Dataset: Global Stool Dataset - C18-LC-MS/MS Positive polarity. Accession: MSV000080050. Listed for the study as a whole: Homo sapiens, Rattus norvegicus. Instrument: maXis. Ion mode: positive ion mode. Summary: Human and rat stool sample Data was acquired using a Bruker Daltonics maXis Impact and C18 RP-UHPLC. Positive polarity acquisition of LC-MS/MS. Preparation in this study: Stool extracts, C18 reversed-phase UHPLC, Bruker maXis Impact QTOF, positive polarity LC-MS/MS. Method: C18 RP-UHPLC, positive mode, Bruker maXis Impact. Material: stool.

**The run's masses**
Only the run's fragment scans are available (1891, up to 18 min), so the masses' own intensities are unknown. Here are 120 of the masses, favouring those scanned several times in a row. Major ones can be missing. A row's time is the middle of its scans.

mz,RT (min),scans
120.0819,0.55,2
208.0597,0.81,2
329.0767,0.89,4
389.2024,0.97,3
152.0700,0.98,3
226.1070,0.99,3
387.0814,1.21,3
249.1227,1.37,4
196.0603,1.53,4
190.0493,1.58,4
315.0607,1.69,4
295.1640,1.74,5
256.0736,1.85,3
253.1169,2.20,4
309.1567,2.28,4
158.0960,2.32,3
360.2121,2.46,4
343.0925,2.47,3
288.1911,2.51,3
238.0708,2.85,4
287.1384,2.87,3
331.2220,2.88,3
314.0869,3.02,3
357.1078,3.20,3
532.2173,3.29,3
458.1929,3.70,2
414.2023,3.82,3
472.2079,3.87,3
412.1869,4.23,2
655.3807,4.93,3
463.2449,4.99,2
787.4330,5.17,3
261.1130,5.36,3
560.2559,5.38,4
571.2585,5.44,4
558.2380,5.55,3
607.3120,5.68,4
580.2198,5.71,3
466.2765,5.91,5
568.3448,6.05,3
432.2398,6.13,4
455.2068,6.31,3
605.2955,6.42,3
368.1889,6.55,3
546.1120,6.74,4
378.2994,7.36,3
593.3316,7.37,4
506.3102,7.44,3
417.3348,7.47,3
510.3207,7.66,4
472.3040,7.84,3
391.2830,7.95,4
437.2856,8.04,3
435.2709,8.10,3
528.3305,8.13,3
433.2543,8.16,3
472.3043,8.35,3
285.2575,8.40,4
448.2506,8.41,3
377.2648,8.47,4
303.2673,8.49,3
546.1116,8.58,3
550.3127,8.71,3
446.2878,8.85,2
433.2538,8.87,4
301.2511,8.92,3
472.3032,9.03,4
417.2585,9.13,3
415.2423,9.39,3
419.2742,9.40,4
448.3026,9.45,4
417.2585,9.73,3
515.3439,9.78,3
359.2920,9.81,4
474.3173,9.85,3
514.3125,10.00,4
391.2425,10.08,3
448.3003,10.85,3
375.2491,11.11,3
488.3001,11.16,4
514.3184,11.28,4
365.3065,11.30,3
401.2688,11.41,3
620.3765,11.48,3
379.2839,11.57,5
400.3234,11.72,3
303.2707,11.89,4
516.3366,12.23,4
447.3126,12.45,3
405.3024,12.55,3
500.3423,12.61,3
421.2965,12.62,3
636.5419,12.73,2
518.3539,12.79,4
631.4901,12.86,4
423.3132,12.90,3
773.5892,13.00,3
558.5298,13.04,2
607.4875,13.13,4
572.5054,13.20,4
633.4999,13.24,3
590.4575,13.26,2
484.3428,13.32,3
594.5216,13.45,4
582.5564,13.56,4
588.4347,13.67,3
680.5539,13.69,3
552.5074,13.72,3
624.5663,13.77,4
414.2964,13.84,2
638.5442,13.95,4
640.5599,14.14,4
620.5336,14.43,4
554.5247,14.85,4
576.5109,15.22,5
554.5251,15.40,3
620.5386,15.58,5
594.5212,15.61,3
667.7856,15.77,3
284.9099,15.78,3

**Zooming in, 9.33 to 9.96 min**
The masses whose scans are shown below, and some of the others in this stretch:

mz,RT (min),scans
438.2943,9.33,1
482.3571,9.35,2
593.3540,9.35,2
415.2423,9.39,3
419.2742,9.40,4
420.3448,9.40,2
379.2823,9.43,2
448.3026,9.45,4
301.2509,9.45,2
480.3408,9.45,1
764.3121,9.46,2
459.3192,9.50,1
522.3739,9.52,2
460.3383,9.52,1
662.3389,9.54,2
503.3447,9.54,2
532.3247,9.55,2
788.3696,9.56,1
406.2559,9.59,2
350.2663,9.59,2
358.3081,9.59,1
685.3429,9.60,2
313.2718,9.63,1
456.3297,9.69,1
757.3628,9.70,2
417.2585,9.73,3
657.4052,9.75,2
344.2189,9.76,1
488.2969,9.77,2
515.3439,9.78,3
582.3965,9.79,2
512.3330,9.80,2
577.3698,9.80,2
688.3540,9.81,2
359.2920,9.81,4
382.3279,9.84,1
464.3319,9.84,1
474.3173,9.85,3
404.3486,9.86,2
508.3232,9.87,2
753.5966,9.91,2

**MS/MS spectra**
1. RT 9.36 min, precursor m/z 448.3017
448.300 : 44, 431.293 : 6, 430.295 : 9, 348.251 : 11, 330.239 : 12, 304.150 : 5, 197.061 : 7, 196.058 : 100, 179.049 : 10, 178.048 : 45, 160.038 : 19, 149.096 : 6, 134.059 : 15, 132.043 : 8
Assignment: Ion formula C26H42NO5+; adduct and structure open. (p = 0.98).
Assigned peaks:
- 132.043: C8H6NO+
- 134.059: C8H8NO+
- 149.096: C10H13O+
- 160.038: C9H6NO2+
- 178.048: C9H8NO3+
- 348.251: C21H34NO3+
- 430.295: C26H40NO4+ (H2O lost)
- 448.300: precursor

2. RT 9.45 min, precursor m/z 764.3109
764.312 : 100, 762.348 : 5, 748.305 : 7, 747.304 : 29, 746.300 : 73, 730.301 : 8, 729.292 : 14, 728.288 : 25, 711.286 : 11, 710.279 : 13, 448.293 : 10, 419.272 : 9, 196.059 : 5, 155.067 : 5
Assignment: Tentative composition C37H43N9NaO8+. (p = 0.59).
Assigned peaks:
- 746.300: C37H41N9NaO7+ (H2O lost)
- 764.312: precursor

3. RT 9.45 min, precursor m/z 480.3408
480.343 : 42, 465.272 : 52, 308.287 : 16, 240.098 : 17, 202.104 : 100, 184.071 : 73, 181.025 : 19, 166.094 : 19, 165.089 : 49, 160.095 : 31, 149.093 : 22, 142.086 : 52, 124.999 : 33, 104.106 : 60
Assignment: Tentative composition C24H51NO6P+. A better scan would help confirm this.

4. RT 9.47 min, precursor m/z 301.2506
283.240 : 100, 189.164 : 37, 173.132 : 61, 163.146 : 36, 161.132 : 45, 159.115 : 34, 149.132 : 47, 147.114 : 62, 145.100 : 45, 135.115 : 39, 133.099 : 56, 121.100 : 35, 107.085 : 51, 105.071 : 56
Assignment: Tentative composition C21H33O+.

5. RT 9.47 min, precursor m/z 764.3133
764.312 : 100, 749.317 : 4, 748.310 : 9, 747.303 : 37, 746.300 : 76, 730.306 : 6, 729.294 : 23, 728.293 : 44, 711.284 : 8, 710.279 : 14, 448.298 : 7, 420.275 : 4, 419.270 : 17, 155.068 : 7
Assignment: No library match. No formula scored well. Mass differences fit H2O to 746.300, 2 H2O to 728.293, 3 H2O to 710.279.

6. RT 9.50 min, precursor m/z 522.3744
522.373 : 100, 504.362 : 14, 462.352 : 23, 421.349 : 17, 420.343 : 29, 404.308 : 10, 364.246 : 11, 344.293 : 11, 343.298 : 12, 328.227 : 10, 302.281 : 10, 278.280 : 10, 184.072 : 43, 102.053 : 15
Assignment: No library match. No formula scored well. Mass differences fit H2O to 504.362, C2H4O2 to 462.352. Low-mass fragments fit 102.053 C4H8NO2+.

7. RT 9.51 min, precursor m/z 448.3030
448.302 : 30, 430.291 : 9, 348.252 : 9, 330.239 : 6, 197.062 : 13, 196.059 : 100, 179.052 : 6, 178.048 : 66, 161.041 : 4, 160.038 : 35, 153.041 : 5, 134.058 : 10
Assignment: Ion formula C26H42NO5+; adduct and structure open. (p = 0.98).
Assigned peaks:
- 134.058: C8H8NO+
- 160.038: C9H6NO2+
- 178.048: C9H8NO3+
- 196.059: C9H10NO4+
- 348.252: C21H34NO3+
- 430.291: C26H40NO4+ (H2O lost)
- 448.302: precursor

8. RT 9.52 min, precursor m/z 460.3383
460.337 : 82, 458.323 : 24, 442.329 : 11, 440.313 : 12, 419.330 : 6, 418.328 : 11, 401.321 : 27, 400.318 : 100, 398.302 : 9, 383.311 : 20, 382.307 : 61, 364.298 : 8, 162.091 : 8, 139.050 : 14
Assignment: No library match. Formula candidates: C28H46NO4+, score 0.65. If C28H46NO4+: fragment formulas: 442.329 C28H44NO3+, 418.328 C26H44NO3+, 400.318 C26H42NO2+, 398.302 C26H40NO2+, 382.307 C26H40NO+, 364.298 C26H38N+, 162.091 C10H12NO+. Mass differences fit H2O to 442.329, C2H2O to 418.328, C2H4O2 to 400.318.

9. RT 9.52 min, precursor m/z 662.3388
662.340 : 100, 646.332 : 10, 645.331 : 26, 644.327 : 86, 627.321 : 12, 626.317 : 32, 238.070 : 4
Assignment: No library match. Formula candidates: C38H46F2N3O5+, score 0.61; C31H52NO14+, score 0.38. Top candidate: [M+H]+ of C38H45F2N3O5. If C38H46F2N3O5+: assigned product ions: 644.327 C38H44F2N3O4+, 626.317 C38H42F2N3O3+, 238.070 C11H12NO5+. Mass differences fit H2O to 644.327, 2 H2O to 626.317.

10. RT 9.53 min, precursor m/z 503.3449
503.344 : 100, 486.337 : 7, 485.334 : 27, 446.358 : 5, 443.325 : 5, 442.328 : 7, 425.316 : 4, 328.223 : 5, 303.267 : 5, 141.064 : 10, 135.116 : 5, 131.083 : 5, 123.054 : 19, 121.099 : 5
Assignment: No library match. No formula scored well. Mass differences fit H2O to 485.334, C2H4O2 to 443.325. Low-mass fragments fit 135.116 C10H15+.

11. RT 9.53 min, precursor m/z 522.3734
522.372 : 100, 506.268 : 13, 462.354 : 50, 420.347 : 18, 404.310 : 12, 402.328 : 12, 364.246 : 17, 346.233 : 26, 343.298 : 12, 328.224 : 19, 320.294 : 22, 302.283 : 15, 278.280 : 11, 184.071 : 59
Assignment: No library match. No formula scored well. Mass differences fit C2H4O2 to 462.354.

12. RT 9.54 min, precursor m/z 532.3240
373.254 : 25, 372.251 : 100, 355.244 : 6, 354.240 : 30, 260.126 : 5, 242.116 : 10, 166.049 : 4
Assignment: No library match. Formula candidates: C28H47NNaO7+, score 0.12.

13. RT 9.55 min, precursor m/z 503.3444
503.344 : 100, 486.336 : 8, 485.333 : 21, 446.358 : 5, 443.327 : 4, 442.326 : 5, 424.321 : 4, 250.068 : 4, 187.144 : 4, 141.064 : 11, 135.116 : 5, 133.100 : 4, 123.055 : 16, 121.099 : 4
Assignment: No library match. No formula scored well. Mass differences fit H2O to 485.333. Low-mass fragments fit 135.116 C10H15+, 133.100 C10H13+.

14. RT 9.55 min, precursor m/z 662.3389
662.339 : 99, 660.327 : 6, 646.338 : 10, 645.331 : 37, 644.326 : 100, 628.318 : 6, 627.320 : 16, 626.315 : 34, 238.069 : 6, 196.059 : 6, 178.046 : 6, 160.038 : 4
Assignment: C38H46F2N3O5+ fits the precursor's mass; [M+H]+ of C38H45F2N3O5. Structure not assigned.
Assigned peaks:
- 160.038: C9H6NO2+
- 178.046: C10H6F2N+
- 196.059: C9H10NO4+
- 238.069: C11H12NO5+
- 626.315: C38H42F2N3O3+ (2 H2O lost)
- 628.318: C37H43FN3O5+ (CH3F lost)
- 644.326: C38H44F2N3O4+ (H2O lost)
- 662.339: precursor

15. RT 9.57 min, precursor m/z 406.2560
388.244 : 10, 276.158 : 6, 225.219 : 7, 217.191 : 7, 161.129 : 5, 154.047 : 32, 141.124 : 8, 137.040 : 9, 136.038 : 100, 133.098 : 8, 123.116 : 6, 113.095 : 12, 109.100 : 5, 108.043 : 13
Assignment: C23H36NO5+; most likely C23H35NO5 as [M+H]+. No structure assigned. (p = 0.81). Likely class: Benzene and substituted derivatives.
Assigned peaks:
- 108.043: C6H6NO+
- 109.100: C8H13+
- 113.095: C7H13O+
- 123.116: C9H15+
- 136.038: C7H6NO2+
- 225.219: C15H29O+
- 276.158: C16H22NO3+
- 388.244: C23H34NO4+ (H2O lost)
Possible structures for C23H35NO5 [M+H]+ (probability):
- CCCCCCC(=O)CCCCCCCCC(=O)Nc1ccc(O)c(C(=O)O)c1 (in silico) (0.11)
- something else (0.89)

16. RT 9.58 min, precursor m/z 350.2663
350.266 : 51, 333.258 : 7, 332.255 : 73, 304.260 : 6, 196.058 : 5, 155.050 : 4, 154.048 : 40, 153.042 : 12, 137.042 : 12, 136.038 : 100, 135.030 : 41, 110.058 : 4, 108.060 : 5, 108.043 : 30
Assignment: C21H36NO3+; most likely C21H35NO3 as [M+H]+. No structure assigned. (p = 0.98).
Assigned peaks:
- 108.043: C6H6NO+
- 135.030: C7H5NO2+•
- 136.038: C7H6NO2+
- 153.042: C7H7NO3+•
- 154.048: C7H8NO3+
- 304.260: C20H34NO+ (CH2O2 lost)
- 332.255: C21H34NO2+ (H2O lost)
- 350.266: precursor

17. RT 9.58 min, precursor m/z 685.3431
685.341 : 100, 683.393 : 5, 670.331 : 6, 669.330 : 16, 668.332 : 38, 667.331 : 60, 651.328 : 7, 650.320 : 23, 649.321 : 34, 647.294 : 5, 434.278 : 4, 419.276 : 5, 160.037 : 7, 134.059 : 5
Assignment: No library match. No formula scored well. Mass differences fit H2O to 667.331, 2 H2O to 649.321.

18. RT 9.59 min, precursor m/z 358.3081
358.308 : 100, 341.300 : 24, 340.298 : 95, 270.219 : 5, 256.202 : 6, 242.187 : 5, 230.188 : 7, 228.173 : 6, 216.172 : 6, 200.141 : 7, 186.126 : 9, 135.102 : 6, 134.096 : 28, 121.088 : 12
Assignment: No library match. Formula candidates: C24H40NO+, score 0.90; C22H41NNaO+, score 0.09. Top candidate: [M+H]+ of C24H39NO. If C24H40NO+: assigned ions: 340.298 C24H38N+, 270.219 C19H28N+, 230.188 C16H24N+, 228.173 C16H22N+, 186.126 C13H16N+, 134.096 C9H12N+. Mass differences fit H2O to 340.298.

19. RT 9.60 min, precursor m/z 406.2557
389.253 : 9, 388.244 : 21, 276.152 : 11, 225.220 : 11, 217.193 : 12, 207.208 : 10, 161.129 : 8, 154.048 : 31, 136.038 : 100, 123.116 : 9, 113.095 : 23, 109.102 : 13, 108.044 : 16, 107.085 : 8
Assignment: C23H36NO5+; most likely C23H35NO5 as [M+H]+. No structure assigned. (p = 0.80). Likely class: Benzene and substituted derivatives.
Assigned peaks:
- 107.085: C8H11+
- 108.044: C6H6NO+
- 109.102: C8H13+
- 113.095: C7H13O+
- 123.116: C9H15+
- 136.038: C7H6NO2+
- 154.048: C7H8NO3+
- 217.193: C16H25+
- 225.220: C15H29O+
- 388.244: C23H34NO4+ (H2O lost)
Possible structures for C23H35NO5 [M+H]+ (probability):
- CCCCCCC(=O)CCCCCCCCC(=O)Nc1ccc(O)c(C(=O)O)c1 (in silico) (0.11)
- something else (0.89)

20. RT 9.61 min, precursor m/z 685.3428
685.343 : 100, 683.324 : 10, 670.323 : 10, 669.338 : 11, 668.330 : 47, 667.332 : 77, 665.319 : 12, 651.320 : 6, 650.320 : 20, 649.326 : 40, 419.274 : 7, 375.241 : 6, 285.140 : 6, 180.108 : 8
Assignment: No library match. No formula scored well. Mass differences fit H2O to 667.332.

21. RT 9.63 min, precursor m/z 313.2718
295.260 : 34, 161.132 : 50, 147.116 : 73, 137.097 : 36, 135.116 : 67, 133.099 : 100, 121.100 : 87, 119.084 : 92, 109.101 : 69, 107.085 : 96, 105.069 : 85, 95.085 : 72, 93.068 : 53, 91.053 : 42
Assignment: C19H37O3+; most likely C19H36O3 as [M+H]+. No structure assigned. (p = 0.81).
Assigned peaks:
- 91.053: C7H7+
- 95.085: C7H11+
- 105.069: C8H9+
- 107.085: C8H11+
- 109.101: C8H13+
- 119.084: C9H11+
- 121.100: C9H13+
- 135.116: C10H15+
- 137.097: C9H13O+
- 147.116: C11H15+
- 161.132: C12H17+
- 295.260: C19H35O2+ (H2O lost)

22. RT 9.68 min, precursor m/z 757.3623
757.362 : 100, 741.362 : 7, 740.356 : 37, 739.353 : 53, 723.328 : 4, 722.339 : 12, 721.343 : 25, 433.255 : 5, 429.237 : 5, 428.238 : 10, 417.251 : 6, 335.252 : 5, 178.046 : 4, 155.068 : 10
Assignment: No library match. Formula candidates: C38H53N4O12+, score 0.17. Mass differences fit H2O to 739.353, 2 H2O to 721.343.

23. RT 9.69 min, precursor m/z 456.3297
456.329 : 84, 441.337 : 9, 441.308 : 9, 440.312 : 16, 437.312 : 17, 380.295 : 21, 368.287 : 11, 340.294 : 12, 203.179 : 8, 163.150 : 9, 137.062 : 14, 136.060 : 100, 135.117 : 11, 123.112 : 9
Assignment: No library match. No formula scored well. Low-mass fragments fit 135.117 C10H15+.

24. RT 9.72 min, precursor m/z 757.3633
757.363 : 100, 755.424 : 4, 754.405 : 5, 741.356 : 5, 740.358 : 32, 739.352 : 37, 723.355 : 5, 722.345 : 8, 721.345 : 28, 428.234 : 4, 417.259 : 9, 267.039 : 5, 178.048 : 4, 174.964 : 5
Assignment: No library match. Formula candidates: C41H54N2NaO10+, score 0.27; C38H53N4O12+, score 0.16. Mass differences fit H2O to 739.352, 2 H2O to 721.345.

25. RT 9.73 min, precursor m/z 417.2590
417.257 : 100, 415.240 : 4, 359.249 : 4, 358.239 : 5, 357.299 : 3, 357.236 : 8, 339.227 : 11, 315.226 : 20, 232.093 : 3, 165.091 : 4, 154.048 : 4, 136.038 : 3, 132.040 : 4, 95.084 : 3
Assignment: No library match. Formula candidates: C20H37N2O7+, score 0.10. Mass differences fit C2H4O2 to 357.236.

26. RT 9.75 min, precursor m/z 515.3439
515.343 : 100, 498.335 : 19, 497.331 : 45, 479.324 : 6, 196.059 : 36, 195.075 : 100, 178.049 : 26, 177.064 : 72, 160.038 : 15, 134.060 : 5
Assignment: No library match. Formula candidates: C28H48N2NaO5+, score 0.32. Mass differences fit H2O to 497.331.

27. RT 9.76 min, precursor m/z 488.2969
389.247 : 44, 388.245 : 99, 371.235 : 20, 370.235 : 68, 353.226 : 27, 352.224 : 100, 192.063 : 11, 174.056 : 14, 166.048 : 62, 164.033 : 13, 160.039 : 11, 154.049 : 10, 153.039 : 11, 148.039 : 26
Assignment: C28H42NO6+; most likely C28H41NO6 as [M+H]+. No structure assigned. (p = 0.76).
Assigned peaks:
- 148.039: C8H6NO2+
- 153.039: C4H9O6+
- 154.049: C7H8NO3+
- 160.039: C9H6NO2+
- 164.033: C8H6NO3+
- 166.048: C8H8NO3+
- 192.063: C10H10NO3+
- 352.224: C23H30NO2+
- 370.235: C23H32NO3+
- 371.235: C27H31O+
- 388.245: C23H34NO4+

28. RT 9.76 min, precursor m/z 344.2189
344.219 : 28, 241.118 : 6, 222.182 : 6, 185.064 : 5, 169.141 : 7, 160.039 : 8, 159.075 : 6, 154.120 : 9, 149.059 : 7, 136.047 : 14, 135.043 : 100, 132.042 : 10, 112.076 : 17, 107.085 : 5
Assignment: Ion formula C21H30NO3+; adduct and structure open. A better scan would help confirm this. (p = 0.95).
Assigned peaks:
- 107.085: C8H11+
- 135.043: C8H7O2+
- 149.059: C9H9O2+
- 160.039: C9H6NO2+
- 344.219: precursor

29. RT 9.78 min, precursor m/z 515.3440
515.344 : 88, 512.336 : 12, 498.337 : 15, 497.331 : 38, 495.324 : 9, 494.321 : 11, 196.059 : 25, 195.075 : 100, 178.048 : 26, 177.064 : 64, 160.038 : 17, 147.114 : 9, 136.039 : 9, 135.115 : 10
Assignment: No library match. Formula candidates: C28H48N2NaO5+, score 0.26. Mass differences fit H2O to 497.331.

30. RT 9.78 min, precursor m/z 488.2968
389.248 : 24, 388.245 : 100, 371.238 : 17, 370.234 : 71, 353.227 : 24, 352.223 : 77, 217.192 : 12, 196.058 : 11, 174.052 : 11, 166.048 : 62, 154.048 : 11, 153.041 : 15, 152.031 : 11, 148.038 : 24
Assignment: C28H42NO6+; most likely C28H41NO6 as [M+H]+. No structure assigned. (p = 0.77).
Assigned peaks:
- 148.038: C8H6NO2+
- 153.041: C7H7NO3+•
- 154.048: C7H8NO3+
- 166.048: C8H8NO3+
- 370.234: C23H32NO3+
- 388.245: C23H34NO4+

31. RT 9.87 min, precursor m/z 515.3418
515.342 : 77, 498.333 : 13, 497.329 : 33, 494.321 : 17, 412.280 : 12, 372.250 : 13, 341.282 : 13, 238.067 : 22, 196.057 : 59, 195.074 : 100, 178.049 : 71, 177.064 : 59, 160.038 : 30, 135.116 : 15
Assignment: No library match. No formula scored well. Mass differences fit H2O to 497.329. Low-mass fragments fit 135.116 C10H15+.

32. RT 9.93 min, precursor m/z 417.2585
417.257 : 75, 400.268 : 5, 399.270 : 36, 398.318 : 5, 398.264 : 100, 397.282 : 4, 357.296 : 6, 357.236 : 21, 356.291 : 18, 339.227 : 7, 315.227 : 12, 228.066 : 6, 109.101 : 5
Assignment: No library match. No formula scored well. Mass differences fit C2H4O2 to 357.236. Low-mass fragments fit 109.101 C8H13+.

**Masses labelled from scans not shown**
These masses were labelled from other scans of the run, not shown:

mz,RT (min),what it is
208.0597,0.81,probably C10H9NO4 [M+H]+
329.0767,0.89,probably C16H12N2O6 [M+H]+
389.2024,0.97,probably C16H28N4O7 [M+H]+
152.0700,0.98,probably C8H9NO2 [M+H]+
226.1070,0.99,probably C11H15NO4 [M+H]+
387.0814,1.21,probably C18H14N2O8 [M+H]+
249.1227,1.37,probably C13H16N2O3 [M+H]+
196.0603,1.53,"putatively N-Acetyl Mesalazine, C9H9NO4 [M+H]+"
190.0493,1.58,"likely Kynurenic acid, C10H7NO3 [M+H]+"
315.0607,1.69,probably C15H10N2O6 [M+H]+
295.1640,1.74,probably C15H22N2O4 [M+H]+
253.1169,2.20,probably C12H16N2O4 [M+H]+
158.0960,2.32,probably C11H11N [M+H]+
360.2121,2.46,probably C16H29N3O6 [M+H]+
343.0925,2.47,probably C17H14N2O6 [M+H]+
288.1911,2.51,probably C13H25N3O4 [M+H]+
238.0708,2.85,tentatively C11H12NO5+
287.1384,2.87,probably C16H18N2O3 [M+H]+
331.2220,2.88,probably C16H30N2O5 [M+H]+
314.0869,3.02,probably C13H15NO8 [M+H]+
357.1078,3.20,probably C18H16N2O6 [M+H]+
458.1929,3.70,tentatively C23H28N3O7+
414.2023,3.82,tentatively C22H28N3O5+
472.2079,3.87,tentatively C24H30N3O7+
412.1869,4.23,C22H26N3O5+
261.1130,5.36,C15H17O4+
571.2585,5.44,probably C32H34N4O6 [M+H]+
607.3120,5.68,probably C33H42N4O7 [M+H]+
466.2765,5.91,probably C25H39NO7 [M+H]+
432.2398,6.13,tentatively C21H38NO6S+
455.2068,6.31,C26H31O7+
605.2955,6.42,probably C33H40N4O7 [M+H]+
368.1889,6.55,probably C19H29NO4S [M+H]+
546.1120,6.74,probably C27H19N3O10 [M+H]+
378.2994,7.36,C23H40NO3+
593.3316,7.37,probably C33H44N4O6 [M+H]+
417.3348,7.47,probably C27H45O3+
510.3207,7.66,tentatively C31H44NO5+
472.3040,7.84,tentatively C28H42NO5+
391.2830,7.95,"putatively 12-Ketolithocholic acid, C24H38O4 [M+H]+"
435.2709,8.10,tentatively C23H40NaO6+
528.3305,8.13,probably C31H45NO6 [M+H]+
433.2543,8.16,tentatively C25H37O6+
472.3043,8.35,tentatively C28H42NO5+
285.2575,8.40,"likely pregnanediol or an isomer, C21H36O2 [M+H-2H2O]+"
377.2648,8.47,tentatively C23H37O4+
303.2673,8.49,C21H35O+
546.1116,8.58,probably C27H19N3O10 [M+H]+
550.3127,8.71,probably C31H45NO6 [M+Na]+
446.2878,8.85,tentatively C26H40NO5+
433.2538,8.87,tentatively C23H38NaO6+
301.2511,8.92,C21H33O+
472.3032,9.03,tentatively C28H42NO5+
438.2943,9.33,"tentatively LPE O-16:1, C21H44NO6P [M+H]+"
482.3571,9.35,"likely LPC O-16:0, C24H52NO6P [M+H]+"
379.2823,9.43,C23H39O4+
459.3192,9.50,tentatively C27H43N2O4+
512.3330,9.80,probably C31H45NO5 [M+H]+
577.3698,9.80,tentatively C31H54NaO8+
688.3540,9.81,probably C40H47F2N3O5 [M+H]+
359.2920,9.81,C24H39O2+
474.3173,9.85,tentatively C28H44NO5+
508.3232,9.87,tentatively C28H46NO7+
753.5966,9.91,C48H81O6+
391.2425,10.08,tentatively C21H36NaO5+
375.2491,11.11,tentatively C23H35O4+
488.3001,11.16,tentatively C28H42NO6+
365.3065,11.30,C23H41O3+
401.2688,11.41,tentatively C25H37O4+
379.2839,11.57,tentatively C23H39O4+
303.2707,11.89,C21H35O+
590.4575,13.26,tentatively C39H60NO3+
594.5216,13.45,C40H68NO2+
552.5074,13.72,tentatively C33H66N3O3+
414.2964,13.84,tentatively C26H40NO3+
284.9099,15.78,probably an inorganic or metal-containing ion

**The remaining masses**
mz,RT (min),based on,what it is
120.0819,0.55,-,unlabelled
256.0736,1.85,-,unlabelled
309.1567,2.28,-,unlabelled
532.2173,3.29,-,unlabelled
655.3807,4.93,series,"probably an ethoxylated polymer, in a series 44.026 Da apart in neutral mass"
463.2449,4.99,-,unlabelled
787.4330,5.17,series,"probably an ethoxylated polymer, in a series 44.026 Da apart in neutral mass"
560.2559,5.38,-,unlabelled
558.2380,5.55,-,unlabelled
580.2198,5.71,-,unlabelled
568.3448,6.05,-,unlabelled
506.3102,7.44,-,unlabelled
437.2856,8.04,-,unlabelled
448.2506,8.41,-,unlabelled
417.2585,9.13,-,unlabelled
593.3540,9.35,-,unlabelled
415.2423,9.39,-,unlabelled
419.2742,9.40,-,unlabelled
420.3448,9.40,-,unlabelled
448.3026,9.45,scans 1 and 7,C26H42NO5+
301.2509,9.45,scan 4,tentatively C21H33O+
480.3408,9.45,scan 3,tentatively C24H51NO6P+
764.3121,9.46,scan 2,tentatively C37H43N9NaO8+
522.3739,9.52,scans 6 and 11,unlabelled
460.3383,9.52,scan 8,unlabelled
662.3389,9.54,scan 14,probably C38H45F2N3O5 [M+H]+
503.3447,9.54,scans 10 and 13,unlabelled
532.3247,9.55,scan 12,unlabelled
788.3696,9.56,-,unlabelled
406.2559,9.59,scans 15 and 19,probably C23H35NO5 [M+H]+
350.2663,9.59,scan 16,probably C21H35NO3 [M+H]+
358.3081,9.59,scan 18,unlabelled
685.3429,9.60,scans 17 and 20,unlabelled
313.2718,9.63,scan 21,probably C19H36O3 [M+H]+
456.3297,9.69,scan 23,unlabelled
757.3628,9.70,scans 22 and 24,unlabelled
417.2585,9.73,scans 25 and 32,unlabelled
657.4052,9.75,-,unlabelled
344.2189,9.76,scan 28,probably C21H30NO3+
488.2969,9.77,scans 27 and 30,probably C28H41NO6 [M+H]+
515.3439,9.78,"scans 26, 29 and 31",unlabelled
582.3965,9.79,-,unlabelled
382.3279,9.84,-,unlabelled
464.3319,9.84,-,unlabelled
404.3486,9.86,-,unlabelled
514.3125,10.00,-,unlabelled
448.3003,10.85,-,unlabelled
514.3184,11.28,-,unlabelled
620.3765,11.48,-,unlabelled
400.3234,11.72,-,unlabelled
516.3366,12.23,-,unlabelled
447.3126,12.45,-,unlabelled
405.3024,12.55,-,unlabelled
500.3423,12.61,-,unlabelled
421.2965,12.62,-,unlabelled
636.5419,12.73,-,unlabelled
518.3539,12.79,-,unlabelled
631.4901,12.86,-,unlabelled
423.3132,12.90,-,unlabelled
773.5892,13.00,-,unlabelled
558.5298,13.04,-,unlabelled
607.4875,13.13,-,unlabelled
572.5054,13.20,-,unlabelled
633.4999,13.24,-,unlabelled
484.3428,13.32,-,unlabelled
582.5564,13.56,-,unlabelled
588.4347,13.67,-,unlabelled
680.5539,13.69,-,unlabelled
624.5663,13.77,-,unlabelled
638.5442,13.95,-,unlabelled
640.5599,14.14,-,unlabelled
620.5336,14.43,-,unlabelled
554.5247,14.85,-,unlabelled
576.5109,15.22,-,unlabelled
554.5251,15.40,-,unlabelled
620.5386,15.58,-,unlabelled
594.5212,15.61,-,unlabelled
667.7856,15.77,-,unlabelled